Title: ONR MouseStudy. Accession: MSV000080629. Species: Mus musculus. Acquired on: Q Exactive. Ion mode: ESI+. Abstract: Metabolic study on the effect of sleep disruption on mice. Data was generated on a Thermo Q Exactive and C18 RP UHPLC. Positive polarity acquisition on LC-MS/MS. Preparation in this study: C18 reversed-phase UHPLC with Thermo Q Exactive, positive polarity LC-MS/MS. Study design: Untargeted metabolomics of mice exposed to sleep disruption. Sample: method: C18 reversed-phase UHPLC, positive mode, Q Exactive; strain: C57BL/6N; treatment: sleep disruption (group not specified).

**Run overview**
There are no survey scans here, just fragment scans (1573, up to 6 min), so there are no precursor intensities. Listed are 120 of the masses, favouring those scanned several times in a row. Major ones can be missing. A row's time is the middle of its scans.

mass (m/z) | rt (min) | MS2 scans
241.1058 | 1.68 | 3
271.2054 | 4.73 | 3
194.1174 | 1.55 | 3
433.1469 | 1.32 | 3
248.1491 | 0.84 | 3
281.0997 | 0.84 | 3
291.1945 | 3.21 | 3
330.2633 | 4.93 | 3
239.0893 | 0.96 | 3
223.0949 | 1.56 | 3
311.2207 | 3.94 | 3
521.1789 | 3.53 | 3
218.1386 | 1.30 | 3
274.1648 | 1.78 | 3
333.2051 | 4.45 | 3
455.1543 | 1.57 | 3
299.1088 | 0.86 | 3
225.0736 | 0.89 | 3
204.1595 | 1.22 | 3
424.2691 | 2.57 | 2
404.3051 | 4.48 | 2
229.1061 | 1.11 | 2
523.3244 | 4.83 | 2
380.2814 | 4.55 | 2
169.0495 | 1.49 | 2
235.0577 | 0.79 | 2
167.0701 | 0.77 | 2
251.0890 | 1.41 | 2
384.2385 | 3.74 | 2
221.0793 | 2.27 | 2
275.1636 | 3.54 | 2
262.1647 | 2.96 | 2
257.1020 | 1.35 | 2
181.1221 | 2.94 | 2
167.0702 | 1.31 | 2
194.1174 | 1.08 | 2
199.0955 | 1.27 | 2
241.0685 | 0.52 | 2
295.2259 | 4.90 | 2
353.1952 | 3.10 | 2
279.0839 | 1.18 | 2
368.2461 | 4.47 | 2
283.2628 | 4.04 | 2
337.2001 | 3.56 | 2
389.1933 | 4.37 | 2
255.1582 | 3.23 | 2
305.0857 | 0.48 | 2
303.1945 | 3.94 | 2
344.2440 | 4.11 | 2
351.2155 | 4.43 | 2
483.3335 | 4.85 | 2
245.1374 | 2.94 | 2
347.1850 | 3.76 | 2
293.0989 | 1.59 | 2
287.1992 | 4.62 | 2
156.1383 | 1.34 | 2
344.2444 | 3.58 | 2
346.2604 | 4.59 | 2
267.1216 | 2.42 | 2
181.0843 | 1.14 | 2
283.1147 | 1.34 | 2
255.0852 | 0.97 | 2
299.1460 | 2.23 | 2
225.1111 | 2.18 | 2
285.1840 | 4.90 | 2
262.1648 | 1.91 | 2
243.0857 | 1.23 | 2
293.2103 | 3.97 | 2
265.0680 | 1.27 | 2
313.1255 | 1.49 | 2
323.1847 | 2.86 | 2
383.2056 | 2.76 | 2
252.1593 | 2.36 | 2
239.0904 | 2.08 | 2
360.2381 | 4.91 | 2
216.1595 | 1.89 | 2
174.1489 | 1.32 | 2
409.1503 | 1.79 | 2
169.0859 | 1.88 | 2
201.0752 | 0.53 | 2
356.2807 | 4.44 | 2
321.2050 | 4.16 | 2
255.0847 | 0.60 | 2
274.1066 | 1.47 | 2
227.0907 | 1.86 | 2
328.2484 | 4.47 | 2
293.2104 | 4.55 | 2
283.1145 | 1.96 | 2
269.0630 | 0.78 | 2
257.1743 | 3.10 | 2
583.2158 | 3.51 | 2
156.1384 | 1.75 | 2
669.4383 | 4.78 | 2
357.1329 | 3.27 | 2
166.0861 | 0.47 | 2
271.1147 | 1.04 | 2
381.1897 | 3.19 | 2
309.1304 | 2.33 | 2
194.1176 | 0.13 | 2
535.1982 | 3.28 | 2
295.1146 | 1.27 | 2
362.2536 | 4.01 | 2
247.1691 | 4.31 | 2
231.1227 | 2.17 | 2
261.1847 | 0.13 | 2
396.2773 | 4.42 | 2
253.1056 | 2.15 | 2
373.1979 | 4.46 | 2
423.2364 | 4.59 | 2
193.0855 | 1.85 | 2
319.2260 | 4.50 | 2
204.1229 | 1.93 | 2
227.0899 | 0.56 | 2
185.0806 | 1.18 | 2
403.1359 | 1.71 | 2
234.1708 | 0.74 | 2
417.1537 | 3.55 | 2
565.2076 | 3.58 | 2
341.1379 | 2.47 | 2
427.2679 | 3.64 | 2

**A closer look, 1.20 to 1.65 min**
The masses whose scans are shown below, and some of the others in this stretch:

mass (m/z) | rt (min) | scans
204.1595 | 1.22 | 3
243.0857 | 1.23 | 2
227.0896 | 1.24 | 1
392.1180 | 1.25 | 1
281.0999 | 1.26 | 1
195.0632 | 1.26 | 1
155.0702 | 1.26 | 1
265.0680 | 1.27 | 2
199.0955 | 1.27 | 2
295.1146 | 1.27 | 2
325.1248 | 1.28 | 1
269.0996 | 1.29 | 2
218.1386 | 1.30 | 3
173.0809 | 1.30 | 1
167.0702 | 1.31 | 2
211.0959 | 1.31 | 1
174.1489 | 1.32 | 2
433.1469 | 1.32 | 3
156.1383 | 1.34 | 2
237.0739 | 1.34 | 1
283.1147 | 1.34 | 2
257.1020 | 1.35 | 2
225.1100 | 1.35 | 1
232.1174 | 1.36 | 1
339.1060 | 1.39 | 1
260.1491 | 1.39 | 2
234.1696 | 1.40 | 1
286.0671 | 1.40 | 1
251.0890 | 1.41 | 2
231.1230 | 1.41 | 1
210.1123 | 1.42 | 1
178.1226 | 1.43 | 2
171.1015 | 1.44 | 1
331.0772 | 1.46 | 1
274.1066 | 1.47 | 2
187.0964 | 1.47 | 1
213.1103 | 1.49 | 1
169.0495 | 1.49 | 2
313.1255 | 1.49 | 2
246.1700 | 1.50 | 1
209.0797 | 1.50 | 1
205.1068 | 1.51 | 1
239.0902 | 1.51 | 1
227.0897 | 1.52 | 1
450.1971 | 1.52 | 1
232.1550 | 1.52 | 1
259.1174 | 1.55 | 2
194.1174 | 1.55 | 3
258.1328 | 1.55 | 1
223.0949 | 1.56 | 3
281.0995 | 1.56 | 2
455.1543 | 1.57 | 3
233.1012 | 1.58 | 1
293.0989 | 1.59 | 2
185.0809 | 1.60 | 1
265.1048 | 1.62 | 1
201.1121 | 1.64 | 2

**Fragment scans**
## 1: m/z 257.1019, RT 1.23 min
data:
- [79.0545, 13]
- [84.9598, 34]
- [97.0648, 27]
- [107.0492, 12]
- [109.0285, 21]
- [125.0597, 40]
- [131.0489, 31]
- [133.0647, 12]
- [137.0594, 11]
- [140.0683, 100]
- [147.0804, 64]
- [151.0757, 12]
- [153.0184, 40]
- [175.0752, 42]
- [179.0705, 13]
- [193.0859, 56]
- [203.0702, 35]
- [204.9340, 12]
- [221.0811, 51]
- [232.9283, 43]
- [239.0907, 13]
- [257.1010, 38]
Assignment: Tentative composition C12H17O6+. Confidence 0.86.
Structure candidates for C12H16O6 [M+H]+, most likely first:
- CC1(C)CC(=O)C(C(CC(=O)O)C(=O)O)=C(O)C1 0.06
- 3-[4-(2-carboxyethyl)-2,5-dioxocyclohexyl]propanoic acid, O=C(O)CCC1CC(=O)C(CCC(=O)O)CC1=O 0.04
- not listed 0.90
Peaks:
- 79.0545 C6H7+ loss of C6H10O6
- 97.0648 C6H9O+ loss of C6H8O5
- 107.0492 C7H7O+ loss of C5H10O5
- 109.0285 C6H5O2+ loss of C6H12O4
- 125.0597 C7H9O2+ loss of C5H8O4
- 131.0489 C9H7O+
- 133.0647 C9H9O+ loss of C3H8O5
- 137.0594 C8H9O2+ loss of C4H8O4
- 147.0804 C10H11O+ loss of C2H6O5
- 151.0757 C9H11O2+ loss of C3H6O4
- 153.0184 C7H5O4+ loss of C5H12O2
- 175.0752 C11H11O2+
- 179.0705 C10H11O3+ loss of C2H6O3
- 193.0859 C11H13O3+ loss of CH2O2 + H2O
- 203.0702 C12H11O3+ loss of 3 H2O
- 221.0811 C12H13O4+ loss of 2 H2O
- 239.0907 C12H15O5+ loss of H2O
- 257.1010 precursor

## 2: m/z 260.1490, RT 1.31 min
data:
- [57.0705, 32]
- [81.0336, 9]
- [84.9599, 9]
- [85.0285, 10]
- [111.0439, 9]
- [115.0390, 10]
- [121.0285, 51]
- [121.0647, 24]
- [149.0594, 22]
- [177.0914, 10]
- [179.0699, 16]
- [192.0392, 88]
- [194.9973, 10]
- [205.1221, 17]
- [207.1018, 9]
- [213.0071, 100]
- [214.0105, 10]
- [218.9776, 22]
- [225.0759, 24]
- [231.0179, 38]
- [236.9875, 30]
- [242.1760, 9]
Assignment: Tentative composition C12H22NO5+. Much of the strong signal is not assigned to this ion.

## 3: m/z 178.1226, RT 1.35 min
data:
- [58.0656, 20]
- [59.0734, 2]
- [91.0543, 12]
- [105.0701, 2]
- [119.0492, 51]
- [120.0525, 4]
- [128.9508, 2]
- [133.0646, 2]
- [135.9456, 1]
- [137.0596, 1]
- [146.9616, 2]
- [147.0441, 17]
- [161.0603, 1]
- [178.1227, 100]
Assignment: Ion formula C11H16NO+; adduct and structure open. Confidence 1.00.
Structure candidates for C11H16NO [M]+, most likely first:
- (3-formylphenyl)methyl-trimethylazanium, C[N+](C)(C)Cc1cccc(C=O)c1 0.34
- (2-formylphenyl)methyl-trimethylazanium, C[N+](C)(C)Cc1ccccc1C=O 0.27
- trimethyl(phenacyl)azanium, C[N+](C)(C)CC(=O)c1ccccc1 0.16
- (4-formylphenyl)methyl-trimethylazanium, C[N+](C)(C)Cc1ccc(C=O)cc1 0.04
- not listed 0.19
Peaks:
- 58.0656 C3H8N+ loss of C8H8O
- 91.0543 C7H7+ loss of C4H9NO
- 119.0492 C8H7O+ loss of C3H9N
- 178.1227 precursor

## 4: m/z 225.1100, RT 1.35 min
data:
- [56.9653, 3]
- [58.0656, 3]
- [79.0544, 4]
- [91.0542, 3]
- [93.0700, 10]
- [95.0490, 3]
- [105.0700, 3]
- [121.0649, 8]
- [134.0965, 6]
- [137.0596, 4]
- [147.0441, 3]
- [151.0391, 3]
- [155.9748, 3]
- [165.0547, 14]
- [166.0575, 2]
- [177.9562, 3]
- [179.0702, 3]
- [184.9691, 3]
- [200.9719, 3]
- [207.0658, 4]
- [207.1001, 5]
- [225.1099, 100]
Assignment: Tentative composition C10H18NaO4+. This scan alone may not settle the call.

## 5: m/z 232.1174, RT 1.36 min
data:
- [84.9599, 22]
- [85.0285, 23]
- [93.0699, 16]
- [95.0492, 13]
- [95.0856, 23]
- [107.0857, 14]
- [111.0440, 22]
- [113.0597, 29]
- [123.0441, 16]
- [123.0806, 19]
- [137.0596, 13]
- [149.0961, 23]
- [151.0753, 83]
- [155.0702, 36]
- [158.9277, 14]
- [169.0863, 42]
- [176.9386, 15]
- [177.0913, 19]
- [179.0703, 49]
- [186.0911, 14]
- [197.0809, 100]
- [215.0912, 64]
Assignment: C10H18NO5+; most likely C10H14O5 as [M+NH4]+. No structure assigned. Confidence 0.92.
Peaks:
- 85.0285 C4H5O2+ loss of C6H13NO3
- 93.0699 C7H9+ loss of C3H9NO5
- 95.0492 C6H7O+ loss of C4H11NO4
- 95.0856 C7H11+ loss of C3H7NO5
- 107.0857 C8H11+ loss of C2H7NO5
- 111.0440 C6H7O2+ loss of C4H11NO3
- 113.0597 C6H9O2+ loss of C4H9NO3
- 123.0441 C7H7O2+
- 123.0806 C8H11O+ loss of C2H7NO4
- 137.0596 C8H9O2+
- 151.0753 C9H11O2+
- 155.0702 C8H11O3+ loss of C2H7NO2
- 169.0863 C9H13O3+ loss of CH5NO2
- 179.0703 C10H11O3+ loss of 2 H2O + NH3
- 197.0809 C10H13O4+ loss of H2O + NH3
- 215.0912 C10H15O5+ loss of NH3

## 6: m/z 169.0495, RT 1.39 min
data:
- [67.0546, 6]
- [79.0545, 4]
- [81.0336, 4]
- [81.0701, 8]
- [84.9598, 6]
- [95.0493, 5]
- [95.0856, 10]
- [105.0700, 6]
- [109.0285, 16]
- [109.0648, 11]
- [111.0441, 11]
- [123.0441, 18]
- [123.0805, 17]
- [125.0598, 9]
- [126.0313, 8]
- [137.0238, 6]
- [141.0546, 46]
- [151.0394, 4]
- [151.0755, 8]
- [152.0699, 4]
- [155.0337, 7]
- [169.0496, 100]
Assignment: C8H9O4+; most likely C8H8O4 as [M+H]+. No structure assigned. Confidence 0.93.
Structure candidates for C8H8O4 [M+H]+, most likely first:
- 2,6-Dimethoxyquinone, COC1=CC(=O)C=C(OC)C1=O 0.18
- 2,5-Dimethoxy-1,4-benzoquinone, COC1=CC(=O)C(OC)=CC1=O 0.14
- 4,5-dimethoxycyclohexa-3,5-diene-1,2-dione, COC1=CC(=O)C(=O)C=C1OC 0.05
- 3,5-dimethoxycyclohexa-3,5-diene-1,2-dione, COC1=CC(=O)C(=O)C(OC)=C1 0.04
- not listed 0.59
Peaks:
- 67.0546 C5H7+ loss of C3H2O4
- 79.0545 C6H7+ loss of C2H2O4
- 81.0336 C5H5O+ loss of C3H4O3
- 81.0701 C6H9+ loss of C2O4
- 95.0493 C6H7O+ loss of C2H2O3
- 109.0285 C6H5O2+ loss of C2H4O2
- 111.0441 C6H7O2+ loss of C2H2O2
- 123.0441 C7H7O2+ loss of CH2O2
- 125.0598 C7H9O2+ loss of CO2
- 137.0238 C7H5O3+ loss of CH4O
- 141.0546 C7H9O3+ loss of CO
- 151.0394 C8H7O3+ loss of H2O
- 155.0337 C7H7O4+ loss of CH2
- 169.0496 precursor

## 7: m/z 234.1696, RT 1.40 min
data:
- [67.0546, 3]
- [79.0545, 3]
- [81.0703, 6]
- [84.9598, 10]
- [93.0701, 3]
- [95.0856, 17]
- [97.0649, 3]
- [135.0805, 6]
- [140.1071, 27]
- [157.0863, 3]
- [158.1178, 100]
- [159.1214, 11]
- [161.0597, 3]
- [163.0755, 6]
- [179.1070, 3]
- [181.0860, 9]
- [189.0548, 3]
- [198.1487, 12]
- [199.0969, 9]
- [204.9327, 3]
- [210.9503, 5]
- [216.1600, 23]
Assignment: C11H24NO4+; most likely C11H23NO4 as [M+H]+. No structure assigned. Confidence 0.77.
Peaks:
- 81.0703 C6H9+
- 95.0856 C7H11+
- 135.0805 C9H11O+
- 140.1071 C8H14NO+
- 158.1178 C8H16NO2+ loss of C3H8O2
- 198.1487 C11H20NO2+ loss of 2 H2O
- 216.1600 C11H22NO3+ loss of H2O

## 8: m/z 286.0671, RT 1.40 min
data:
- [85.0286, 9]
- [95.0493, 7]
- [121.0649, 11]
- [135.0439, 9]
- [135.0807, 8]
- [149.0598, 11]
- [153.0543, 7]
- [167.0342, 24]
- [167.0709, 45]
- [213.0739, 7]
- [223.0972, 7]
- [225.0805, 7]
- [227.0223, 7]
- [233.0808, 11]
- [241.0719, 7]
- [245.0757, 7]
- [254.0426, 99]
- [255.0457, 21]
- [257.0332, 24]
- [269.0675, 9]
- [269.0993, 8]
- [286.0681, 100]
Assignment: Tentative composition C13H13NNaO5+. This scan alone may not settle the call. Confidence 0.77.
Peaks:
- 85.0286 C4H5O2+
- 95.0493 C6H7O+ loss of C7H6NNaO4
- 121.0649 C8H9O+ loss of C5H4NNaO4
- 135.0439 C8H7O2+ loss of C5H6NNaO3
- 135.0807 C9H11O+ loss of C4H2NNaO4
- 149.0598 C9H9O2+ loss of C4H4NNaO3
- 153.0543 C8H9O3+ loss of C5H4NNaO2
- 167.0342 C8H7O4+ loss of C5H6NNaO
- 167.0709 C9H11O3+ loss of C4H2NNaO2
- 233.0808 C13H13O4+ loss of NNaO
- 254.0426 C12H9NNaO4+ loss of CH4O
- 286.0681 precursor

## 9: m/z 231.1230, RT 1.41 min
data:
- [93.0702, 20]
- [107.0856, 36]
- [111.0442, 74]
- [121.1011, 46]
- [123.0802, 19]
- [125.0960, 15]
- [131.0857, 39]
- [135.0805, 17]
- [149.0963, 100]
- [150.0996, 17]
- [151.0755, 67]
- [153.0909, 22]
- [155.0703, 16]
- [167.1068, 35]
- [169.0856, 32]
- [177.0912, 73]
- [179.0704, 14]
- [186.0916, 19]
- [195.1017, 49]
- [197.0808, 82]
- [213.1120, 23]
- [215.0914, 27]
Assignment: C11H19O5+; most likely C11H18O5 as [M+H]+. No structure assigned. Confidence 0.89.
Structure candidates for C11H18O5 [M+H]+, most likely first:
- 6-oxoundecanedioic acid, O=C(O)CCCCC(=O)CCCCC(=O)O 0.10
- not listed 0.90
Peaks:
- 93.0702 C7H9+ loss of C4H10O5
- 107.0856 C8H11+ loss of C3H8O5
- 111.0442 C6H7O2+ loss of C5H12O3
- 123.0802 C8H11O+ loss of C3H8O4
- 125.0960 C8H13O+ loss of C3H6O4
- 131.0857 C10H11+
- 135.0805 C9H11O+
- 149.0963 C10H13O+
- 151.0755 C9H11O2+
- 153.0909 C9H13O2+ loss of C2H6O3
- 155.0703 C8H11O3+ loss of C3H8O2
- 167.1068 C10H15O2+ loss of CH2O2 + H2O
- 169.0856 C9H13O3+ loss of C2H6O2
- 177.0912 C11H13O2+ loss of 3 H2O
- 179.0704 C10H11O3+
- 195.1017 C11H15O3+ loss of 2 H2O
- 197.0808 C10H13O4+
- 213.1120 C11H17O4+ loss of H2O
- 215.0914 C10H15O5+ loss of CH4

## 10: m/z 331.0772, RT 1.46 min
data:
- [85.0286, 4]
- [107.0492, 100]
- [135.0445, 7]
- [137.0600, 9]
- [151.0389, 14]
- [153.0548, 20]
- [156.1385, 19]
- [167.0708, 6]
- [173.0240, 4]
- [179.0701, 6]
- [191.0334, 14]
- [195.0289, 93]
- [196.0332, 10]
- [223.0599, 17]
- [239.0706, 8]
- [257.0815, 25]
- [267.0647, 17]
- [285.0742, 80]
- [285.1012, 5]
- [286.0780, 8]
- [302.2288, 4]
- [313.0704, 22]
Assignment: Neutral losses: CH2O2 to 285.0742. Formula: undetermined. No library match.

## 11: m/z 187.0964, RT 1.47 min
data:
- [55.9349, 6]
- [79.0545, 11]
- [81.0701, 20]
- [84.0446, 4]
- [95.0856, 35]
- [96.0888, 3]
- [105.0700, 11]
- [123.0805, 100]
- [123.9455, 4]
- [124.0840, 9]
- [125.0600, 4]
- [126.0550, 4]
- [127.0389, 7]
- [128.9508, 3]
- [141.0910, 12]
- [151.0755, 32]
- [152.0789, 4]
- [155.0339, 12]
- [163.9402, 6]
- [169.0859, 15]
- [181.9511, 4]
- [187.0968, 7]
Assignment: Ion formula C9H15O4+; adduct and structure open. Confidence 1.00.
Peaks:
- 79.0545 C6H7+ loss of C3H8O4
- 81.0701 C6H9+ loss of C3H6O4
- 95.0856 C7H11+ loss of C2H4O4
- 105.0700 C8H9+
- 123.0805 C8H11O+ loss of CH2O2 + H2O
- 127.0389 C6H7O3+ loss of C3H8O
- 141.0910 C8H13O2+ loss of CH2O2
- 151.0755 C9H11O2+ loss of 2 H2O
- 169.0859 C9H13O3+ loss of H2O
- 187.0968 precursor

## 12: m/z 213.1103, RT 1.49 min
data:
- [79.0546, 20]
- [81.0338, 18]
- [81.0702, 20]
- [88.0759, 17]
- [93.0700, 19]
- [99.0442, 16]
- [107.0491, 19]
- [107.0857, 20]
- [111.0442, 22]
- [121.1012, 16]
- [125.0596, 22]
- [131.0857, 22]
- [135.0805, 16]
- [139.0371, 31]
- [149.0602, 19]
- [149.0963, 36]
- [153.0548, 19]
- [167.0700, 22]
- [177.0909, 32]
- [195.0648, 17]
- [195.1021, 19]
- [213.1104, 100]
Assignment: Ion formula C11H17O4+; adduct and structure open. Confidence 1.00.
Peaks:
- 79.0546 C6H7+ loss of C5H10O4
- 81.0338 C5H5O+ loss of C6H12O3
- 81.0702 C6H9+ loss of C5H8O4
- 93.0700 C7H9+ loss of C4H8O4
- 99.0442 C5H7O2+ loss of C6H10O2
- 107.0491 C7H7O+ loss of C4H10O3
- 107.0857 C8H11+ loss of C3H6O4
- 111.0442 C6H7O2+ loss of C5H10O2
- 125.0596 C7H9O2+ loss of C4H8O2
- 131.0857 C10H11+
- 135.0805 C9H11O+ loss of C2H6O3
- 149.0602 C9H9O2+
- 149.0963 C10H13O+ loss of CH2O2 + H2O
- 153.0548 C8H9O3+ loss of C3H8O
- 167.0700 C9H11O3+ loss of C2H6O
- 177.0909 C11H13O2+ loss of 2 H2O
- 195.1021 C11H15O3+ loss of H2O
- 213.1104 precursor

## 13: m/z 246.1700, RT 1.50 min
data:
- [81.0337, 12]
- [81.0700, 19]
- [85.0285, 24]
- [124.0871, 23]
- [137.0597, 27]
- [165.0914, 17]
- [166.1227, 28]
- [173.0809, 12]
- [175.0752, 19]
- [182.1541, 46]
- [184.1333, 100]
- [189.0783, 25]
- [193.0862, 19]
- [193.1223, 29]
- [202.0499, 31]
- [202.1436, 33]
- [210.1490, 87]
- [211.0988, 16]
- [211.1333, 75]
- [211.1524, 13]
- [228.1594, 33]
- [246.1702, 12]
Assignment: Ion formula C12H24NO4+; adduct and structure open. Confidence 0.99.
Peaks:
- 81.0337 C5H5O+
- 81.0700 C6H9+ loss of C6H15NO4
- 85.0285 C4H5O2+ loss of C8H19NO2
- 165.0914 C10H13O2+
- 166.1227 C10H16NO+
- 173.0809 C8H13O4+ loss of C4H11N
- 182.1541 C11H20NO+ loss of CH2O2 + H2O
- 184.1333 C10H18NO2+ loss of C2H6O2
- 193.1223 C12H17O2+ loss of 2 H2O + NH3
- 202.1436 C10H20NO3+ loss of C2H4O
- 210.1490 C12H20NO2+ loss of 2 H2O
- 211.1333 C12H19O3+ loss of H2O + NH3
- 228.1594 C12H22NO3+ loss of H2O
- 246.1702 precursor

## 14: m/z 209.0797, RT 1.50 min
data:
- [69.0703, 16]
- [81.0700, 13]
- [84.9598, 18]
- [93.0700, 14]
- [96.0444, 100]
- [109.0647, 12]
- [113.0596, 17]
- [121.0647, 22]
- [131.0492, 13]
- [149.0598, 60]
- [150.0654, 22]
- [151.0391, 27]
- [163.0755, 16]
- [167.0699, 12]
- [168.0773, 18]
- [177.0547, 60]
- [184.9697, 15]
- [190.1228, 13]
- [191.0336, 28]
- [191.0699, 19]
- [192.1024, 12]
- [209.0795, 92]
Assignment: Ion formula C11H13O4+; adduct and structure open. Possibly formed in the source. Confidence 0.99.
Peaks:
- 69.0703 C5H9+ loss of C6H4O4
- 81.0700 C6H9+ loss of C5H4O4
- 93.0700 C7H9+ loss of C4H4O4
- 109.0647 C7H9O+ loss of C4H4O3
- 113.0596 C6H9O2+ loss of C5H4O2
- 121.0647 C8H9O+ loss of C3H4O3
- 131.0492 C9H7O+ loss of C2H6O3
- 149.0598 C9H9O2+ loss of C2H4O2
- 151.0391 C8H7O3+ loss of C3H6O
- 163.0755 C10H11O2+ loss of CH2O2
- 167.0699 C9H11O3+ loss of C2H2O
- 177.0547 C10H9O3+ loss of CH4O
- 191.0699 C11H11O3+ loss of H2O
- 209.0795 precursor

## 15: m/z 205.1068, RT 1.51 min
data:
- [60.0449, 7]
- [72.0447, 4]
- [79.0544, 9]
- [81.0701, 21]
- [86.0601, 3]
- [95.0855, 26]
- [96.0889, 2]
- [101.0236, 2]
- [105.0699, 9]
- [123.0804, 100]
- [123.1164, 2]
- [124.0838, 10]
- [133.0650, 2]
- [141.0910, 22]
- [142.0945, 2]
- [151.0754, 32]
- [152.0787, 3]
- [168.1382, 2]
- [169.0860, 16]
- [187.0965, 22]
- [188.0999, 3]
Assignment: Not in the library, but it fragments like Hydroxysebacic acid (O=C(O)CCCCCCC(O)CC(=O)O) offset by -14.0157 = -CH2. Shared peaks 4, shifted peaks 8. Likely C9H16O5, observed as [M+H]+. The formula is firmer than the structure.
Peaks:
- 79.0544 C6H7+
- 81.0701 C6H9+ loss of C3H8O5
- 95.0855 C7H11+ loss of C2H6O5
- 101.0236 C4H5O3+ loss of C5H12O2
- 105.0699 C8H9+
- 123.0804 C8H11O+
- 133.0650 C9H9O+
- 141.0910 C8H13O2+ loss of CH2O2 + H2O
- 151.0754 C9H11O2+ loss of 3 H2O
- 169.0860 C9H13O3+ loss of 2 H2O
- 187.0965 C9H15O4+ loss of H2O

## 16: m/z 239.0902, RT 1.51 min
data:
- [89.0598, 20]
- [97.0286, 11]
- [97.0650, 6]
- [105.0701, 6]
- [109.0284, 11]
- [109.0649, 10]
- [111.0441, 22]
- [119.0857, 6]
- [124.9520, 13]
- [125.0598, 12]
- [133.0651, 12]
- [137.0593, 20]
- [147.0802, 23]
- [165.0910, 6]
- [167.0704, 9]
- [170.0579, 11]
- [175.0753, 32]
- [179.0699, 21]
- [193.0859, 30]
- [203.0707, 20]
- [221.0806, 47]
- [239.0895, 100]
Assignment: Ion formula C12H15O5+; adduct and structure open. Confidence 0.99.
Peaks:
- 89.0598 C4H9O2+ loss of C8H6O3
- 97.0286 C5H5O2+ loss of C7H10O3
- 97.0650 C6H9O+ loss of C6H6O4
- 105.0701 C8H9+ loss of C4H6O5
- 109.0284 C6H5O2+ loss of C6H10O3
- 109.0649 C7H9O+ loss of C5H6O4
- 111.0441 C6H7O2+ loss of C6H8O3
- 119.0857 C9H11+ loss of C3H4O5
- 125.0598 C7H9O2+ loss of C5H6O3
- 133.0651 C9H9O+ loss of C3H6O4
- 137.0593 C8H9O2+ loss of C4H6O3
- 147.0802 C10H11O+ loss of C2H4O4
- 165.0910 C10H13O2+ loss of C2H2O3
- 167.0704 C9H11O3+ loss of C3H4O2
- 175.0753 C11H11O2+ loss of CH2O2 + H2O
- 179.0699 C10H11O3+ loss of C2H4O2
- 193.0859 C11H13O3+ loss of CH2O2
- 203.0707 C12H11O3+ loss of 2 H2O
- 221.0806 C12H13O4+ loss of H2O
- 239.0895 precursor

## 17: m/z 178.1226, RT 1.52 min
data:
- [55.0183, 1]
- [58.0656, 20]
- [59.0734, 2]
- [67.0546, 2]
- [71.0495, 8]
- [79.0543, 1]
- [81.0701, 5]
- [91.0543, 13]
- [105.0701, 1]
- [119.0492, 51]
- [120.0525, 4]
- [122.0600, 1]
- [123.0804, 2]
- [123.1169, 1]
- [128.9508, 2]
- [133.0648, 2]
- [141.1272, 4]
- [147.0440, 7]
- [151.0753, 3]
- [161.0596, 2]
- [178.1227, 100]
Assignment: Ion formula C11H16NO+; adduct and structure open. Confidence 1.00.
Structure candidates for C11H16NO [M]+, most likely first:
- (2-formylphenyl)methyl-trimethylazanium, C[N+](C)(C)Cc1ccccc1C=O 0.16
- trimethyl(phenacyl)azanium, C[N+](C)(C)CC(=O)c1ccccc1 0.09
- (3-formylphenyl)methyl-trimethylazanium, C[N+](C)(C)Cc1cccc(C=O)c1 0.06
- not listed 0.69
Peaks:
- 58.0656 C3H8N+ loss of C8H8O
- 67.0546 C5H7+ loss of C6H9NO
- 71.0495 C4H7O+ loss of C7H9N
- 81.0701 C6H9+ loss of C5H7NO
- 91.0543 C7H7+ loss of C4H9NO
- 119.0492 C8H7O+ loss of C3H9N
- 133.0648 C9H9O+ loss of C2H7N
- 178.1227 precursor

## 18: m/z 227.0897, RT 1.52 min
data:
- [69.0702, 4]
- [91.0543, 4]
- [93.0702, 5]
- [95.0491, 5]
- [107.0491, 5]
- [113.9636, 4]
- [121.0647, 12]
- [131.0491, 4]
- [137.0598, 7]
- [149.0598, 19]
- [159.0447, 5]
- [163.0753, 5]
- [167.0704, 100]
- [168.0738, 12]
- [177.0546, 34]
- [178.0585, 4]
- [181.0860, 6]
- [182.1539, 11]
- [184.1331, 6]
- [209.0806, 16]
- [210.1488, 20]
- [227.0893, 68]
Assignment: Appears at about the same time as scan 15, and the two masses fit one molecule, C9H16O5, as [M+H]+ there and [M+Na]+ here. Without that clue: Neutral losses: H2O to 209.0806. Ranked ion formulas (unconfirmed): C11H15O5+ 0.83. The first would be C11H14O5 as [M+H]+. Under C11H15O5+: peaks explained: 209.0806 C11H13O4+, 181.0860 C10H13O3+, 177.0546 C10H9O3+, 167.0704 C9H11O3+, 163.0753 C10H11O2+, 159.0447 C10H7O2+, 149.0598 C9H9O2+, 137.0598 C8H9O2+, 131.0491 C9H7O+, 121.0647 C8H9O+, 107.0491 C7H7O+, 95.0491 C6H7O+, 93.0702 C7H9+, 91.0543 C7H7+, 69.0702 C5H9+. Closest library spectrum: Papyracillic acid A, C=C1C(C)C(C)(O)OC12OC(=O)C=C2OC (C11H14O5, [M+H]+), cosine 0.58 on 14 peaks; too weak to name it.

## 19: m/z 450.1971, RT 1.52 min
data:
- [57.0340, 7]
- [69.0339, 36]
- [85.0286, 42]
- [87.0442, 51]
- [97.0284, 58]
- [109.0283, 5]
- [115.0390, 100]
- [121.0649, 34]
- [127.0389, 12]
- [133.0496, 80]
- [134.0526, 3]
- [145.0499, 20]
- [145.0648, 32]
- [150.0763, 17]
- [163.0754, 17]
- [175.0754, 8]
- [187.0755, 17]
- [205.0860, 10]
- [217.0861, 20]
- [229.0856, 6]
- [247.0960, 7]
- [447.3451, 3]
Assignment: [M+NH4]+ of C19H28O11: osmanthuside H, OCC1(O)COC(OCC2OC(OCCc3ccc(O)cc3)C(O)C(O)C2O)C1O, or an isomer much like it. Confidence 0.92. Likely class: Phenols.
Peaks:
- 57.0340 C3H5O+
- 69.0339 C4H5O+
- 85.0286 C4H5O2+
- 87.0442 C4H7O2+
- 97.0284 C5H5O2+
- 109.0283 C6H5O2+
- 115.0390 C5H7O3+
- 121.0649 C8H9O+
- 127.0389 C6H7O3+
- 133.0496 C5H9O4+
- 145.0499 C6H9O4+
- 145.0648 C10H9O+
- 150.0763 C5H12NO4+
- 163.0754 C10H11O2+
- 175.0754 C11H11O2+
- 187.0755 C12H11O2+
- 205.0860 C12H13O3+
- 217.0861 C13H13O3+
- 229.0856 C14H13O3+
- 247.0960 C14H15O4+

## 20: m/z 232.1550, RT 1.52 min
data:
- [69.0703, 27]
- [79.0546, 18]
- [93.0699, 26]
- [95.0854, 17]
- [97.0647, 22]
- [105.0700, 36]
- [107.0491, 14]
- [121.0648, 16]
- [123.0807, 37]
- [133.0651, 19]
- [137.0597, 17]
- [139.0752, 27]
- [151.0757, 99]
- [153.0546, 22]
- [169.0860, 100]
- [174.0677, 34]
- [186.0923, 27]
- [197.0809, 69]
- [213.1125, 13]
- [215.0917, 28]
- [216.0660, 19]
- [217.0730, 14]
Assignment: Tentative composition C11H22NO4+. Confidence 0.63.
Peaks:
- 69.0703 C5H9+ loss of C6H13NO4
- 79.0546 C6H7+
- 93.0699 C7H9+
- 95.0854 C7H11+ loss of C4H11NO4
- 97.0647 C6H9O+ loss of C5H13NO3
- 105.0700 C8H9+
- 107.0491 C7H7O+
- 121.0648 C8H9O+
- 123.0807 C8H11O+
- 133.0651 C9H9O+
- 137.0597 C8H9O2+
- 139.0752 C8H11O2+
- 151.0757 C9H11O2+
- 169.0860 C9H13O3+

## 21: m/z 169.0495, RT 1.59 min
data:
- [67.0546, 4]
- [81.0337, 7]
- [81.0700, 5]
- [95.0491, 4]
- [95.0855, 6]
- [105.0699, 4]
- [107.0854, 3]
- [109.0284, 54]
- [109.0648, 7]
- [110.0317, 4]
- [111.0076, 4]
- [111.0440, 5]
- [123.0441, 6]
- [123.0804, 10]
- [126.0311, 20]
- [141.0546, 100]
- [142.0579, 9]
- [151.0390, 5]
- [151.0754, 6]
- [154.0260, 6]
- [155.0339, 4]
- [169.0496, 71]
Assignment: C8H9O4+; most likely C8H8O4 as [M+H]+. No structure assigned. Confidence 0.81.
Peaks:
- 81.0337 C5H5O+ loss of C3H4O3
- 81.0700 C6H9+ loss of C2O4
- 109.0284 C6H5O2+ loss of C2H4O2
- 111.0440 C6H7O2+ loss of C2H2O2
- 123.0441 C7H7O2+ loss of CH2O2
- 141.0546 C7H9O3+ loss of CO
- 151.0390 C8H7O3+ loss of H2O
- 169.0496 precursor

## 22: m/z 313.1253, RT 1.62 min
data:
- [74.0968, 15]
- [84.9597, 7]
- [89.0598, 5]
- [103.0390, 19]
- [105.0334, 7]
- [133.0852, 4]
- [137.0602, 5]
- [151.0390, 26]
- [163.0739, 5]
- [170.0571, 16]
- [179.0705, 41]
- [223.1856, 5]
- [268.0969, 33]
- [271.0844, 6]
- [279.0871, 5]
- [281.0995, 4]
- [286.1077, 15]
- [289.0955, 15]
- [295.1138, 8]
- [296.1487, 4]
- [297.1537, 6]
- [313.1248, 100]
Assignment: Neutral losses: H2O to 295.1138. Fragments with one fitting formula: 103.0390 C4H7O3+, 89.0598 C4H9O2+, 74.0968 C4H12N+. Formula: undetermined. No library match.

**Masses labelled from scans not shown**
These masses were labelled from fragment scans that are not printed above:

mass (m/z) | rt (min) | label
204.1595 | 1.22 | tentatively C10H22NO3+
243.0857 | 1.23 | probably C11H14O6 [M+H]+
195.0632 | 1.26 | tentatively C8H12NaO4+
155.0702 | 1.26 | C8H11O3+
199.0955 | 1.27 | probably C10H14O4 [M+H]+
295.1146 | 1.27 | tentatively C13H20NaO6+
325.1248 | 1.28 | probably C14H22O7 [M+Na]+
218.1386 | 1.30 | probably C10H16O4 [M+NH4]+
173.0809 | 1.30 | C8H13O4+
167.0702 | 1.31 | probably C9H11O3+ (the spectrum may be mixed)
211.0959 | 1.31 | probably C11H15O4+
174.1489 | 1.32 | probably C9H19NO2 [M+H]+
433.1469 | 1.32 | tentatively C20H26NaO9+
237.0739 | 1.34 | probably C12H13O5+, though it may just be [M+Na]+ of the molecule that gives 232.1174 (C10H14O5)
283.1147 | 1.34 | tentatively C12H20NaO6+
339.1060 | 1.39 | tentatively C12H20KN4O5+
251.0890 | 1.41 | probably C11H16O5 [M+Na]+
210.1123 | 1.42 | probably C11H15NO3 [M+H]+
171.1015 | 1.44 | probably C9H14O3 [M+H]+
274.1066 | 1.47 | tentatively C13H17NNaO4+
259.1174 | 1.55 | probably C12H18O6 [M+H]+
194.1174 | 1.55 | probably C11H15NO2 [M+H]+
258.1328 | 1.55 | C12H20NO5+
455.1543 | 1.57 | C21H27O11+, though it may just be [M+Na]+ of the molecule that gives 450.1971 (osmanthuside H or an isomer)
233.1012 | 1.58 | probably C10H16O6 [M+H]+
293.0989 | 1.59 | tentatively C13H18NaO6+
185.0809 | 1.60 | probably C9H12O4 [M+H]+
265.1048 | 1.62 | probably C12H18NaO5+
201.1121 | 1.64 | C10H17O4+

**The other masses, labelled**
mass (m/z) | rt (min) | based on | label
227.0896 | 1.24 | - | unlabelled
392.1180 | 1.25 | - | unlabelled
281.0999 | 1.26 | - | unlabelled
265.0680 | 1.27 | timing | probably [M+Na]+ of the molecule that gives 243.0857 (C11H14O6)
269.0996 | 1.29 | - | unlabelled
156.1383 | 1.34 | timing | probably [M+H-H2O]+ of the molecule that gives 174.1489 (C9H19NO2)
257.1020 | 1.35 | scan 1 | tentatively C12H17O6+
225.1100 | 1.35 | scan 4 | tentatively C10H18NaO4+
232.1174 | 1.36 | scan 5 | probably C10H14O5 [M+NH4]+
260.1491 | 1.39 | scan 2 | tentatively C12H22NO5+ (the spectrum may be mixed)
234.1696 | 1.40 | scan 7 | probably C11H23NO4 [M+H]+
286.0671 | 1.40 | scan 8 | tentatively C13H13NNaO5+
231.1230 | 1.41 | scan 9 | probably C11H18O5 [M+H]+
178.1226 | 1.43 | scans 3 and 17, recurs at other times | C11H16NO+ (perhaps background, or a peak's tail)
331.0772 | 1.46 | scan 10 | unlabelled
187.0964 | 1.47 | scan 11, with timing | probably [M+H-H2O]+ of the molecule that gives 205.1068 (C9H16O5)
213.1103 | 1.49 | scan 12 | C11H17O4+
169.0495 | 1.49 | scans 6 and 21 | probably C8H8O4 [M+H]+
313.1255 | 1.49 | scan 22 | unlabelled
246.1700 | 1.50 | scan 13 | C12H24NO4+
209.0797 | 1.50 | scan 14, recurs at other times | C11H13O4+ (perhaps background, or a peak's tail)
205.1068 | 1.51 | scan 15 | probably C9H16O5 [M+H]+
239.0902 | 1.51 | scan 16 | C12H15O5+
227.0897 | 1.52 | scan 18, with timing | probably [M+Na]+ of the molecule that gives 205.1068 (C9H16O5)
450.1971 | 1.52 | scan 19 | osmanthuside H or an isomer, C19H28O11 [M+NH4]+
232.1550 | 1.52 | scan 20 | tentatively C11H22NO4+
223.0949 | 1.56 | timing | probably [M+H-2H2O]+ of the molecule that gives 259.1174 (C12H18O6)
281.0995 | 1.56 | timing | probably [M+Na]+ of the molecule that gives 259.1174 (C12H18O6)

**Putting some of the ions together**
- At 1.23 min, 2 masses probably come from one molecule, C11H14O6: 243.0857 [M+H]+ and 265.0680 [M+Na]+.
- At 1.32 min, 2 masses probably come from one molecule, C9H19NO2: 174.1489 [M+H]+ and 156.1383 [M+H-H2O]+.
- At 1.51 min, 3 masses probably come from one molecule, C9H16O5: 205.1068 [M+H]+, 227.0897 [M+Na]+ and 187.0964 [M+H-H2O]+.
- At 1.55 min, 3 masses probably come from one molecule, C12H18O6: 259.1174 [M+H]+, 281.0995 [M+Na]+ and 223.0949 [M+H-2H2O]+.